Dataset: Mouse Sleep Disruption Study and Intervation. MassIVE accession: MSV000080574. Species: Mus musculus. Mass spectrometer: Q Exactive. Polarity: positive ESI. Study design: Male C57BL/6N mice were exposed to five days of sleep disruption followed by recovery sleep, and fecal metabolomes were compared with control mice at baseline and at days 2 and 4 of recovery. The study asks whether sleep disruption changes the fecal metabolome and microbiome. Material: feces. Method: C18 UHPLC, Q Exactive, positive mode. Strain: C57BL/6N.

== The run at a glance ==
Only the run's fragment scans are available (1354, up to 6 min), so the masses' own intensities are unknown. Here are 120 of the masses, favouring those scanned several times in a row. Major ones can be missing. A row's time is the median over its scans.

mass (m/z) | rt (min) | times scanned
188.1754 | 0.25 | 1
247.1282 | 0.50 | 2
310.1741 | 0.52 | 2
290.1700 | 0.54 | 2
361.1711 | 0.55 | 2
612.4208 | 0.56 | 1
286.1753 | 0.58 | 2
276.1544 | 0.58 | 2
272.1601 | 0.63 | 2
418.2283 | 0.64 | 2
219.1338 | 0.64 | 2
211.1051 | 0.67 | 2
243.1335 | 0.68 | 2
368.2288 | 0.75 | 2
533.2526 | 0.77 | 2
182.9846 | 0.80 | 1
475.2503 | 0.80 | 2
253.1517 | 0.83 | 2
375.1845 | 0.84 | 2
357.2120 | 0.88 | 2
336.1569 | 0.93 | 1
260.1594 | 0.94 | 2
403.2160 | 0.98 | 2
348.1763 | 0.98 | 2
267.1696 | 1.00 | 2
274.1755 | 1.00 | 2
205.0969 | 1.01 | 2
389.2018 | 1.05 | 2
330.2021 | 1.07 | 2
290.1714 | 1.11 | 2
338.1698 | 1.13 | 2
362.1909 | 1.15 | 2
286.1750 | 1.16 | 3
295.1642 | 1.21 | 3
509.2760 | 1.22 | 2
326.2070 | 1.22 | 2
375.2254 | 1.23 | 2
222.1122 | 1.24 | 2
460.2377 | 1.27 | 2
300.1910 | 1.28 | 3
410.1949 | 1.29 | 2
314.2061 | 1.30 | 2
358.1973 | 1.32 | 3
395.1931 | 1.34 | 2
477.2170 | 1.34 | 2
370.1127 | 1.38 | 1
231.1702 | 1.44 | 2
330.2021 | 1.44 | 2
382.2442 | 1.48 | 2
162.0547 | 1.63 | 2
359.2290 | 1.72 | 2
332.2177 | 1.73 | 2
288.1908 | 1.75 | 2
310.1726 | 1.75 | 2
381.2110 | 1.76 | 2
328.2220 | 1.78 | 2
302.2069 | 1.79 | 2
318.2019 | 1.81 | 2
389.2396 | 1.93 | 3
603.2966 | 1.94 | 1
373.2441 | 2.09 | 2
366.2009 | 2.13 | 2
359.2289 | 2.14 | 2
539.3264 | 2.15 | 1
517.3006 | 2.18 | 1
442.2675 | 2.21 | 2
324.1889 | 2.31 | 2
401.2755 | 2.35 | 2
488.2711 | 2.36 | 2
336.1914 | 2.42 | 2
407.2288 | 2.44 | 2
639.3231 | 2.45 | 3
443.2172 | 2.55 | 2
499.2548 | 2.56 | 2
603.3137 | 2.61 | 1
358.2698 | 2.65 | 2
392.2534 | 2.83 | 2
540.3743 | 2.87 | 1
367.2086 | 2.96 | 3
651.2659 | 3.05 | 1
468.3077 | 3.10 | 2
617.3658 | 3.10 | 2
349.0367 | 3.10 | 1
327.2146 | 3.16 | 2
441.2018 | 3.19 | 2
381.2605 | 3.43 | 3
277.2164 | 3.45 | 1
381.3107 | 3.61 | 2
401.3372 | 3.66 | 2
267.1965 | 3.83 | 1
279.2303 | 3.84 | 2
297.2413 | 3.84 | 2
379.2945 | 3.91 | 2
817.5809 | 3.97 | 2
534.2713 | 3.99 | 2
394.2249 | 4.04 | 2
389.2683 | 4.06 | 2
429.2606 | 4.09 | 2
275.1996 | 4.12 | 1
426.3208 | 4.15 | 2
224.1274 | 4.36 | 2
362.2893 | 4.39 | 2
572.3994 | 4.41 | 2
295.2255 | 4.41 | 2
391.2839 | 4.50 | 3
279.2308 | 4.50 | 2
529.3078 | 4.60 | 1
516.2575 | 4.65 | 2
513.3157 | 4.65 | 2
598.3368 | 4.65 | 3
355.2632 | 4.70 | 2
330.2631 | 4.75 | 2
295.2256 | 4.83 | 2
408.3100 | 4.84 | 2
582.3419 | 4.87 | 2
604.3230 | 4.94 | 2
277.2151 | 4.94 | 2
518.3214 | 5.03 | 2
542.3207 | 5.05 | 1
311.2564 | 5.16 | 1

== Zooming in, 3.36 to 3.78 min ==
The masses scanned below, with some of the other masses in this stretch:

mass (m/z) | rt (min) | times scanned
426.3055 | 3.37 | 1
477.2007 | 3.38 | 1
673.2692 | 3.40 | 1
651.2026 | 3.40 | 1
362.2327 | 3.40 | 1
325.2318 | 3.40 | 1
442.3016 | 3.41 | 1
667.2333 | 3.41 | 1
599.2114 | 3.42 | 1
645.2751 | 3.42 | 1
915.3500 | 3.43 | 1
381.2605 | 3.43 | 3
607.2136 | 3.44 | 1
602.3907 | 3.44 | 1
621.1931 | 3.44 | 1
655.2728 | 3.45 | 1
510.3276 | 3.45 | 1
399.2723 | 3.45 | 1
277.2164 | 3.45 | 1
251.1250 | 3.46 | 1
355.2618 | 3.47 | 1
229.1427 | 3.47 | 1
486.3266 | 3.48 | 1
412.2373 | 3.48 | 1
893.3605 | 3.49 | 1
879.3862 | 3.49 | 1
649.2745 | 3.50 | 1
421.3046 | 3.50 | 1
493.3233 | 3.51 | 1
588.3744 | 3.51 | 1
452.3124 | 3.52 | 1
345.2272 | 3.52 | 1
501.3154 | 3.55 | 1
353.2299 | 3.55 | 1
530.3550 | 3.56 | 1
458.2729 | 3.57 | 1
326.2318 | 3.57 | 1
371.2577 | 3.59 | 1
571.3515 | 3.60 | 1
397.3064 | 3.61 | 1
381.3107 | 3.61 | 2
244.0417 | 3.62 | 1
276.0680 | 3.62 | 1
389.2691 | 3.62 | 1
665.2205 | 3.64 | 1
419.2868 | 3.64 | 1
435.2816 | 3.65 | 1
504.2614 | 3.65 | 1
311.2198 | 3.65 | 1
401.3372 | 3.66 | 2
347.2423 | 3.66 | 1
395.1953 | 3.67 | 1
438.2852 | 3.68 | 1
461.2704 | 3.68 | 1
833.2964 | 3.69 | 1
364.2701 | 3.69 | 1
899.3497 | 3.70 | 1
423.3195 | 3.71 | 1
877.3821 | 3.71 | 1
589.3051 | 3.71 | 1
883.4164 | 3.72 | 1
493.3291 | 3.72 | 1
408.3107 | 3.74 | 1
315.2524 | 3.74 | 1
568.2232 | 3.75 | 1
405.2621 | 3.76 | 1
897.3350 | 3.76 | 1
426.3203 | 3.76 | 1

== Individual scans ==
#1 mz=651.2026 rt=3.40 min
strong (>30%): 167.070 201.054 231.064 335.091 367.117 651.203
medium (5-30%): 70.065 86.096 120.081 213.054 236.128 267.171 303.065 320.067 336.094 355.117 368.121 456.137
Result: By mass alone: 120.081 C8H10N+, 86.096 C5H12N+, 70.065 C4H8N+. Often a marker: 120.081 (phenylalanine immonium), 86.096 (leucine or isoleucine immonium), 70.065 (proline immonium); isomers are possible. Ranked ion formulas (unconfirmed): C29H35N2O15+ 0.28. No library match.

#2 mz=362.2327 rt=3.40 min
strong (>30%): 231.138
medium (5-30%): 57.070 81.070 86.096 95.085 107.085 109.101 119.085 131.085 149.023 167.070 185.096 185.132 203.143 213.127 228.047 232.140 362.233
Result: Ion C21H32NO4+, likely [M+H]+ of C21H31NO4; structure open. Confidence 0.75.
Peak assignments:
- 57.070 C4H9+
- 81.070 C6H9+
- 86.096 C5H12N+
- 95.085 C7H11+
- 107.085 C8H11+
- 109.101 C8H13+
- 119.085 C9H11+
- 131.085 C10H11+
- 149.023 C8H5O3+
- 167.070 C9H11O3+
- 185.096 C13H13O+
- 185.132 C14H17+
- 203.143 C14H19O+
- 213.127 C15H17O+
- 231.138 C15H19O2+
- 362.233 C21H32NO4+ (precursor)

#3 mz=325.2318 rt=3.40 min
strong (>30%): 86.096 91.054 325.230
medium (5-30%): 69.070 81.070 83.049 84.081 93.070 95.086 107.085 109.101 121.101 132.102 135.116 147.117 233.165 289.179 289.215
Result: By mass alone: 147.117 C11H15+, 135.116 C10H15+, 121.101 C9H13+, 109.101 C8H13+, 107.085 C8H11+, 95.086 C7H11+, 93.070 C7H9+, 91.054 C7H7+, 86.096 C5H12N+, 84.081 C5H10N+, 83.049 C5H7O+, 81.070 C6H9+, 69.070 C5H9+. Often a marker: 91.054 (benzyl or tropylium), 86.096 (leucine or isoleucine immonium); isomers are possible. Formula: undetermined. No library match.

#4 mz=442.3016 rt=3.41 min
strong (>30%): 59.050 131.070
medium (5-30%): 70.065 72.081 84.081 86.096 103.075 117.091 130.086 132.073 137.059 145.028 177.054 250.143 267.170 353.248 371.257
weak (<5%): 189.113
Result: Tentative composition C20H44NO9+. Confidence 0.50.
Peak assignments:
- 59.050 C3H7O+
- 103.075 C5H11O2+
- 117.091 C6H13O2+
- 131.070 C6H11O3+
- 137.059 C8H9O2+
- 145.028 C9H5O2+
- 177.054 C10H9O3+
- 189.113 C9H17O4+

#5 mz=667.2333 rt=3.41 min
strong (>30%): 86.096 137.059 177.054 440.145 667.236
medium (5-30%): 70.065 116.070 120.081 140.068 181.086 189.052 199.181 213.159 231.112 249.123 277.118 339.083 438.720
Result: By mass alone: 120.081 C8H10N+, 116.070 C5H10NO2+, 86.096 C5H12N+, 70.065 C4H8N+. Often a marker: 86.096 (leucine or isoleucine immonium), 70.065 (proline immonium); isomers are possible. Formula: undetermined. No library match.

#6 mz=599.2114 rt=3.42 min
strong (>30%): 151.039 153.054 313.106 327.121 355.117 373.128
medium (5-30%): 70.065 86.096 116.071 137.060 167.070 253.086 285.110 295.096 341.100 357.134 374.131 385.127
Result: By mass alone: 116.071 C5H10NO2+, 86.096 C5H12N+, 70.065 C4H8N+. Often a marker: 86.096 (leucine or isoleucine immonium), 70.065 (proline immonium); isomers are possible. Formula: undetermined. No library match.

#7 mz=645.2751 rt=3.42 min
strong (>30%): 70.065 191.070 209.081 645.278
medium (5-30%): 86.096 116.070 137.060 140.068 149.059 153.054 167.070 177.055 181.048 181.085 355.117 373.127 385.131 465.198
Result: By mass alone: 116.070 C5H10NO2+, 86.096 C5H12N+, 70.065 C4H8N+. Often a marker: 86.096 (leucine or isoleucine immonium), 70.065 (proline immonium); isomers are possible. Formula: undetermined. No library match.

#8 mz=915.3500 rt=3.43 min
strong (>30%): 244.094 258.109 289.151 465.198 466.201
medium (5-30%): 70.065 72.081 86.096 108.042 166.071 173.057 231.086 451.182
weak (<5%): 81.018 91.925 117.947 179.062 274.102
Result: By mass alone: 86.096 C5H12N+, 72.081 C4H10N+, 70.065 C4H8N+. Formula: undetermined. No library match.

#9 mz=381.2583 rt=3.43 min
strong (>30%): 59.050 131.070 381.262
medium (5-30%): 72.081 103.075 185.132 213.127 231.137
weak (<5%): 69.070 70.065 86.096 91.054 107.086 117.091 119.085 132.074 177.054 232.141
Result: By mass alone: 86.096 C5H12N+, 72.081 C4H10N+, 70.065 C4H8N+, 59.050 C3H7O+. Formula: undetermined. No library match.

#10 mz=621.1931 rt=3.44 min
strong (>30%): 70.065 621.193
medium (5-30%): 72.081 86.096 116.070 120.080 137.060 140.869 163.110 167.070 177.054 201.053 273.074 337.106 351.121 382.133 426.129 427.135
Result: By mass alone: 120.080 C8H10N+, 116.070 C5H10NO2+, 86.096 C5H12N+, 72.081 C4H10N+, 70.065 C4H8N+. Often a marker: 120.080 (phenylalanine immonium), 86.096 (leucine or isoleucine immonium), 70.065 (proline immonium); isomers are possible. Formula: undetermined. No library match.

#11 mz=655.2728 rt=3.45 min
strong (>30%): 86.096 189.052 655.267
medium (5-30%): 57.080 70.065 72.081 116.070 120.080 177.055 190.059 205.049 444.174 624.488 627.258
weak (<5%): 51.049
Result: By mass alone: 120.080 C8H10N+, 116.070 C5H10NO2+, 86.096 C5H12N+, 72.081 C4H10N+, 70.065 C4H8N+. Often a marker: 120.080 (phenylalanine immonium), 86.096 (leucine or isoleucine immonium), 70.065 (proline immonium); isomers are possible. Formula: undetermined. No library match.

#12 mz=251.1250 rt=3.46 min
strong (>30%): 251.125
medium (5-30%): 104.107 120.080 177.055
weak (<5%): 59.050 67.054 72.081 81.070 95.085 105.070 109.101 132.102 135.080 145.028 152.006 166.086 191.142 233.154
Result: By mass alone: 120.080 C8H10N+, 109.101 C8H13+, 104.107 C5H14NO+, 95.085 C7H11+, 81.070 C6H9+, 72.081 C4H10N+, 67.054 C5H7+, 59.050 C3H7O+. Often a marker: 120.080 (phenylalanine immonium), 104.107 (choline); isomers are possible. Formula: undetermined. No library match.

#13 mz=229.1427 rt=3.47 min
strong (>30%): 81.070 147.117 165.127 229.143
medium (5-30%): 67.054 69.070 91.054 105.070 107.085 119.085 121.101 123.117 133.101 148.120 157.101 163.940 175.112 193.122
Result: [M+H]+ of C12H20O4. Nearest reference: FA 12:2;O2; the fit is partial.
Peak assignments:
- 67.054 C5H7+
- 69.070 C5H9+
- 81.070 C6H9+
- 91.054 C7H7+
- 105.070 C8H9+
- 107.085 C8H11+
- 119.085 C9H11+
- 121.101 C9H13+
- 123.117 C9H15+
- 133.101 C10H13+
- 147.117 C11H15+
- 157.101 C12H13+
- 165.127 C11H17O+ loss of CH2O2 + H2O
- 175.112 C12H15O+ loss of 3 H2O
- 193.122 C12H17O2+ loss of 2 H2O
- 229.143 C12H21O4+ (precursor)

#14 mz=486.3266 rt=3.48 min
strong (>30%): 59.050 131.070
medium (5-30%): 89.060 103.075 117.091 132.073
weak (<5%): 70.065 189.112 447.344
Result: By mass alone: 89.060 C4H9O2+, 59.050 C3H7O+. Ranked ion formulas (unconfirmed): C22H48NO10+ 0.37. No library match.

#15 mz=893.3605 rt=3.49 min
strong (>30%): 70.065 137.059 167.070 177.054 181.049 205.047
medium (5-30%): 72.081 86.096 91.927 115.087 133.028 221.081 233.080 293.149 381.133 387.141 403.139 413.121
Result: By mass alone: 115.087 C5H11N2O+, 86.096 C5H12N+, 72.081 C4H10N+, 70.065 C4H8N+. Often a marker: 70.065 (proline immonium); isomers are possible. Formula: undetermined. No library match.

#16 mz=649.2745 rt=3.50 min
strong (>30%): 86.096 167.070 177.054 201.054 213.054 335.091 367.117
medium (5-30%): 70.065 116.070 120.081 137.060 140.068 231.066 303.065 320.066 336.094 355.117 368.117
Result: Ion C35H41N2O10+, likely [M+H]+ of C35H40N2O10; structure open. Confidence 0.82.
Candidates for C35H40N2O10 [M+H]+, with the chance of each:
- COc1cc(C=CC(=O)NCCCCNC(=O)C=Cc2cc(OC)c3c(c2)C(CO)C(c2cc(OC)c(O)c(OC)c2)O3)ccc1O (in silico): 0.10
- something else: 0.90
Peak assignments:
- 70.065 C4H8N+
- 86.096 C5H12N+
- 116.070 C5H10NO2+
- 120.081 C8H10N+
- 137.060 C8H9O2+
- 167.070 C9H11O3+
- 177.054 C10H9O3+
- 201.054 C12H9O3+
- 213.054 C13H9O3+
- 231.066 C13H11O4+
- 303.065 C19H11O4+
- 320.066 C19H12O5+•
- 335.091 C20H15O5+
- 355.117 C20H19O6+
- 367.117 C21H19O6+

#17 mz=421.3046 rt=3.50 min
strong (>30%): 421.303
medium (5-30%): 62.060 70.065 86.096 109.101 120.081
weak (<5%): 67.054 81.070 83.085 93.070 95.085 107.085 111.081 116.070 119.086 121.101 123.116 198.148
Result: Tentative composition C24H41N2O4+. A better scan would help confirm this. Confidence 0.69.
Peak assignments:
- 62.060 C2H8NO+
- 67.054 C5H7+
- 70.065 C4H8N+
- 81.070 C6H9+
- 83.085 C6H11+
- 86.096 C5H12N+
- 93.070 C7H9+
- 95.085 C7H11+
- 107.085 C8H11+
- 109.101 C8H13+
- 111.081 C7H11O+
- 116.070 C5H10NO2+
- 119.086 C9H11+
- 120.081 C8H10N+
- 121.101 C9H13+
- 123.116 C9H15+
- 198.148 C11H20NO2+
- 421.303 C24H41N2O4+ (precursor)

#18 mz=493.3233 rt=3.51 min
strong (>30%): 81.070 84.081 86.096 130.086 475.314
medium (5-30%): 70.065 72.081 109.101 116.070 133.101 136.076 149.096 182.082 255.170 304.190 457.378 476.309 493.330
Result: Mass differences fit H2O to 475.314. By mass alone: 149.096 C10H13O+, 136.076 C8H10NO+, 133.101 C10H13+, 116.070 C5H10NO2+, 109.101 C8H13+, 86.096 C5H12N+, 84.081 C5H10N+, 81.070 C6H9+, 72.081 C4H10N+, 70.065 C4H8N+. Often a marker: 136.076 (tyrosine immonium), 86.096 (leucine or isoleucine immonium), 84.081 (lysine or pipecolate immonium); isomers are possible. Ranked ion formulas (unconfirmed): C27H45N2O6+ 0.29. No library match.

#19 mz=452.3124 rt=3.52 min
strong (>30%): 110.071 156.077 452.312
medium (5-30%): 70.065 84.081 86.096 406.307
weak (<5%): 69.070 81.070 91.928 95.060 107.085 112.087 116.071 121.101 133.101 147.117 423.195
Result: Tentative composition C24H42N3O5+. Confidence 0.62.
Candidates for C24H41N3O5 [M+H]+, with the chance of each:
- O=C(O)CCCCCCCCCCCCCCCCC(=O)NC(Cc1cnc[nH]1)C(=O)O (in silico): 0.21
- something else: 0.79
Peak assignments:
- 69.070 C5H9+
- 70.065 C4H8N+
- 81.070 C6H9+
- 84.081 C5H10N+
- 86.096 C5H12N+
- 95.060 C5H7N2+
- 107.085 C8H11+
- 110.071 C5H8N3+
- 112.087 C5H10N3+
- 116.071 C5H10NO2+
- 121.101 C9H13+
- 133.101 C10H13+
- 147.117 C11H15+
- 156.077 C6H10N3O2+
- 406.307 C23H40N3O3+ loss of CH2O2
- 452.312 C24H42N3O5+ (precursor)

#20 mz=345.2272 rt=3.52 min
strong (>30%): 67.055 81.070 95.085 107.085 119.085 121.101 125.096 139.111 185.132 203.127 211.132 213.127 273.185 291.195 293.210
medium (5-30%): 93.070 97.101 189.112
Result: Mass differences fit 3 H2O to 291.195. By mass alone: 121.101 C9H13+, 119.085 C9H11+, 107.085 C8H11+, 97.101 C7H13+, 95.085 C7H11+, 93.070 C7H9+, 81.070 C6H9+, 67.055 C5H7+. Formula: undetermined. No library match.

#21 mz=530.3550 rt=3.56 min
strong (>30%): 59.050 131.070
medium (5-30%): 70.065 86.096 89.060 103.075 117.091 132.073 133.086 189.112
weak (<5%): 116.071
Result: Tentative composition C24H52NO11+. Confidence 0.61.
Peak assignments:
- 59.050 C3H7O+
- 89.060 C4H9O2+
- 103.075 C5H11O2+
- 117.091 C6H13O2+
- 131.070 C6H11O3+
- 133.086 C6H13O3+
- 189.112 C9H17O4+

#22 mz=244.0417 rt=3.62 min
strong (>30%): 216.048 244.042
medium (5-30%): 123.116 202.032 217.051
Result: Ion C13H10NO2S+, likely [M+H]+ of C13H9NO2S; structure open. Confidence 0.72.
Peak assignments:
- 202.032 C11H8NOS+ loss of C2H2O
- 216.048 C12H10NOS+ loss of CO
- 244.042 C13H10NO2S+ (precursor)

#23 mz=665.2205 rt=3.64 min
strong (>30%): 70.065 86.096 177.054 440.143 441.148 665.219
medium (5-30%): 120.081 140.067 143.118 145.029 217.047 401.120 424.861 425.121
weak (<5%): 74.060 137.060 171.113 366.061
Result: By mass alone: 120.081 C8H10N+, 86.096 C5H12N+, 70.065 C4H8N+. Often a marker: 86.096 (leucine or isoleucine immonium), 70.065 (proline immonium); isomers are possible. Formula: undetermined. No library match.

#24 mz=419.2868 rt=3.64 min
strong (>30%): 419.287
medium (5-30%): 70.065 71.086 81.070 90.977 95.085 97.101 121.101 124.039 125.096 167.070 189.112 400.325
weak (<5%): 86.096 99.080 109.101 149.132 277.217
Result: Tentative composition C22H40N2NaO4+. Another ion of the same compound would help confirm this. Confidence 0.73.
Peak assignments:
- 70.065 C4H8N+
- 71.086 C5H11+
- 81.070 C6H9+
- 86.096 C5H12N+
- 95.085 C7H11+
- 97.101 C7H13+
- 99.080 C6H11O+
- 109.101 C8H13+
- 121.101 C9H13+
- 124.039 C6H6NO2+
- 125.096 C8H13O+
- 149.132 C11H17+
- 167.070 C9H11O3+
- 189.112 C9H17O4+
- 277.217 C18H29O2+
- 419.287 C22H40N2NaO4+ (precursor)

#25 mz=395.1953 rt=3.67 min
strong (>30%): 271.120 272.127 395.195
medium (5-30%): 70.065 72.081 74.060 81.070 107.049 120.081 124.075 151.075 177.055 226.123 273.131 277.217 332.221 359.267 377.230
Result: Tentative composition C23H27N2O4+. Confidence 0.81.
Peak assignments:
- 70.065 C4H8N+
- 72.081 C4H10N+
- 74.060 C3H8NO+
- 81.070 C6H9+
- 107.049 C7H7O+
- 120.081 C8H10N+
- 124.075 C7H10NO+
- 151.075 C9H11O2+
- 177.055 C10H9O3+
- 226.123 C15H16NO+
- 271.120 C16H17NO3+•
- 272.127 C16H18NO3+
- 395.195 C23H27N2O4+ (precursor)

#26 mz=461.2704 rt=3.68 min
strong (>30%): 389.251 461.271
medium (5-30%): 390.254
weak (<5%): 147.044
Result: Tentatively CCCCCCOCCOCCOCCOCCOCCOCCOCCC(=O)O or a related isomer (C21H42O9, [M+Na]+). Confidence 0.51. Likely class: Carboxylic acids and derivatives.
Candidates for C21H42O9 [M+Na]+, with the chance of each:
- CCCCCCOCCOCCOCCOCCOCCOCCOCCC(=O)O: 0.38
- CC(O)COC(C)COC(C)COC(C)COC(C)COC(C)COCCC(=O)O: 0.17
- CC(O)COC(C)COC(C)COC(C)COC(C)COC(C)COC(C)C(=O)O (in silico): 0.03
- something else: 0.42

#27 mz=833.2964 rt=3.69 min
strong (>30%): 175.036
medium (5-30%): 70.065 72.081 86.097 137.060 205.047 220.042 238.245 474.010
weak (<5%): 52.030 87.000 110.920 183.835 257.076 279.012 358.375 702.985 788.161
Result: By mass alone: 86.097 C5H12N+, 72.081 C4H10N+, 70.065 C4H8N+. Often a marker: 70.065 (proline immonium); isomers are possible. Formula: undetermined. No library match.

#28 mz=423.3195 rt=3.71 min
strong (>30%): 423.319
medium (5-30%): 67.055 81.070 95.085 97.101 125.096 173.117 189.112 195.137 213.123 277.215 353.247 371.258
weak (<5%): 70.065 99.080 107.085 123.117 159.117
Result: By mass alone: 159.117 C12H15+, 123.117 C9H15+, 107.085 C8H11+, 97.101 C7H13+, 95.085 C7H11+, 81.070 C6H9+, 70.065 C4H8N+, 67.055 C5H7+. Ranked ion formulas (unconfirmed): C24H43N2O4+ 0.23. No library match.

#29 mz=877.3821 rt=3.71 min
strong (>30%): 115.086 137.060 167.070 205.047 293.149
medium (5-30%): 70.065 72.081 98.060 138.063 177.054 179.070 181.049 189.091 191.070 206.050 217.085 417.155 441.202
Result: By mass alone: 115.086 C5H11N2O+, 72.081 C4H10N+, 70.065 C4H8N+. Often a marker: 70.065 (proline immonium); isomers are possible. Formula: undetermined. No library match.

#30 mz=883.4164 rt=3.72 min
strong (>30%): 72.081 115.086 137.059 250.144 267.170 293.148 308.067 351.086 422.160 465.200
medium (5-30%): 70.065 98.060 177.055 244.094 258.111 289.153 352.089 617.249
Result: By mass alone: 115.086 C5H11N2O+, 72.081 C4H10N+, 70.065 C4H8N+. Formula: undetermined. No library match.

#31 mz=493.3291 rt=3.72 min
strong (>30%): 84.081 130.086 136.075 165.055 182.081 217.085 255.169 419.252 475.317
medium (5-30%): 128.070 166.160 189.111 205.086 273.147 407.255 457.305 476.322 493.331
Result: Ion C27H45N2O6+, likely [M+H]+ of C27H44N2O6; structure open. Confidence 0.77.
Peak assignments:
- 84.081 C5H10N+
- 128.070 C6H10NO2+
- 130.086 C6H12NO2+
- 136.075 C8H10NO+
- 165.055 C9H9O3+
- 166.160 C11H20N+
- 182.081 C9H12NO3+
- 205.086 C12H13O3+
- 217.085 C13H13O3+
- 255.169 C13H23N2O3+
- 273.147 C17H21O3+
- 419.252 C23H35N2O5+ loss of C4H10O
- 457.305 C27H41N2O4+ loss of 2 H2O
- 475.317 C27H43N2O5+ loss of H2O
- 493.331 C27H45N2O6+ (precursor)

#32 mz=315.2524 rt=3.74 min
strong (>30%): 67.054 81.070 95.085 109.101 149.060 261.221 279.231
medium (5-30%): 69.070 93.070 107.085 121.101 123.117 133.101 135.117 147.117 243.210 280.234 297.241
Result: A weak lead: FA 18:1;O2, C18H34O4, [M+H]+. Confidence 0.53.
Peak assignments:
- 67.054 C5H7+
- 69.070 C5H9+
- 81.070 C6H9+
- 93.070 C7H9+
- 95.085 C7H11+
- 107.085 C8H11+
- 109.101 C8H13+
- 121.101 C9H13+
- 123.117 C9H15+
- 133.101 C10H13+
- 135.117 C10H15+
- 147.117 C11H15+
- 243.210 C18H27+
- 261.221 C18H29O+ loss of 3 H2O
- 279.231 C18H31O2+ loss of 2 H2O
- 297.241 C18H33O3+ loss of H2O

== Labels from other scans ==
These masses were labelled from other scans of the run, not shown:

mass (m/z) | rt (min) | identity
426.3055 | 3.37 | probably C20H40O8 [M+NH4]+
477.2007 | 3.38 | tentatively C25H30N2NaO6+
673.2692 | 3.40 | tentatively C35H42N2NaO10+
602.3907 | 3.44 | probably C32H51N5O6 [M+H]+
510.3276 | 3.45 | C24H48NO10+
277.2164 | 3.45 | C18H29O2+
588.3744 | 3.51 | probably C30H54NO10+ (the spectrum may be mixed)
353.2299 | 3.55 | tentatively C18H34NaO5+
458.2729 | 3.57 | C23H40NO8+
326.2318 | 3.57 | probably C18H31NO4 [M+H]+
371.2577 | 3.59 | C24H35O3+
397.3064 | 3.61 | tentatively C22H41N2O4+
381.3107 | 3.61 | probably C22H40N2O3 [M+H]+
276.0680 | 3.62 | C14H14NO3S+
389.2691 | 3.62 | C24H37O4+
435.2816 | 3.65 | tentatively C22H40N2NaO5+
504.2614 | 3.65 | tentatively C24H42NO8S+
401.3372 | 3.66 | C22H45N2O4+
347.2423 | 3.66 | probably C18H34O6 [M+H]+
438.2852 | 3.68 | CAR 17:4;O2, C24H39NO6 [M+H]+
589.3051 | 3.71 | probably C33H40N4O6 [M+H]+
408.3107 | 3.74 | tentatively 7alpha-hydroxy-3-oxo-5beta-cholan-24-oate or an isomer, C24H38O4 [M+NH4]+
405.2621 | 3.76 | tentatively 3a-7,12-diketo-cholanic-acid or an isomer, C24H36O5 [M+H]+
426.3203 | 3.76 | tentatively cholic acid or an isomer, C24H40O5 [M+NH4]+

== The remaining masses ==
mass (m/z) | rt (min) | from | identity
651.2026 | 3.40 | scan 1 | unassigned
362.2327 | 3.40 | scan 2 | probably C21H31NO4 [M+H]+
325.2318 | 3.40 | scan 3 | unassigned
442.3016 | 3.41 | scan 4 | tentatively C20H44NO9+
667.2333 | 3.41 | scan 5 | unassigned
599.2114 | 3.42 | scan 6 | unassigned
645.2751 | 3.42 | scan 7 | unassigned
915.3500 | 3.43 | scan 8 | unassigned
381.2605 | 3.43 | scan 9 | unassigned
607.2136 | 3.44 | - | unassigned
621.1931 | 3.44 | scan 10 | unassigned
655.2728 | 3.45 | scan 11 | unassigned
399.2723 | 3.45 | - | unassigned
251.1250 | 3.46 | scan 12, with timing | probably [M+Na]+ of the molecule that gives 229.1427 (tentatively FA 12:2;O2 or an isomer)
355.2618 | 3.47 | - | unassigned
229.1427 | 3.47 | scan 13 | tentatively FA 12:2;O2 or an isomer, C12H20O4 [M+H]+
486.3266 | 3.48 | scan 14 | unassigned
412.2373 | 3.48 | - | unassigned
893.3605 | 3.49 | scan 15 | unassigned
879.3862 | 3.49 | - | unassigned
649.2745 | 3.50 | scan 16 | probably C35H40N2O10 [M+H]+
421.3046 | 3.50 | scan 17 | tentatively C24H41N2O4+
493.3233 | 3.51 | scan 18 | unassigned
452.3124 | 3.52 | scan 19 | tentatively C24H42N3O5+
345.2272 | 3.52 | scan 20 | unassigned
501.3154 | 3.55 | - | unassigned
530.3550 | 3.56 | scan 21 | tentatively C24H52NO11+
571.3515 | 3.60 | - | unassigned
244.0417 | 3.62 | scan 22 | probably C13H9NO2S [M+H]+
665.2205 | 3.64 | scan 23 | unassigned
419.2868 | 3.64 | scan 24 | tentatively C22H40N2NaO4+
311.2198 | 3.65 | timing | probably [M+H-2H2O]+ of the molecule that gives 347.2423 (C18H34O6)
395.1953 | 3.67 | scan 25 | tentatively C23H27N2O4+
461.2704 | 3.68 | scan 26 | tentatively CCCCCCOCCOCCOCCOCCOCCOCCOCCC(=O)O or an isomer, C21H42O9 [M+Na]+, usually a lab contaminant
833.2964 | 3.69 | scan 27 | unassigned
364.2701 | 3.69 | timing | probably [M+NH4]+ of the molecule that gives 347.2423 (C18H34O6)
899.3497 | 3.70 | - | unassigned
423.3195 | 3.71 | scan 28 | unassigned
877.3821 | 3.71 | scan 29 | unassigned
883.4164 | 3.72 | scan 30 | unassigned
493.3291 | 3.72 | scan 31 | probably C27H44N2O6 [M+H]+
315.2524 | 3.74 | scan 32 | tentatively FA 18:1;O2, C18H34O4 [M+H]+
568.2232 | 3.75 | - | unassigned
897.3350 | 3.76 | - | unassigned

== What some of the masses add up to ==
- At 3.47 min, 2 masses probably come from one molecule, tentatively FA 12:2;O2 or an isomer (C12H20O4): 229.1427 [M+H]+ and 251.1250 [M+Na]+.
- At 3.66 min, 3 masses probably come from one molecule, C18H34O6: 347.2423 [M+H]+, 364.2701 [M+NH4]+ and 311.2198 [M+H-2H2O]+.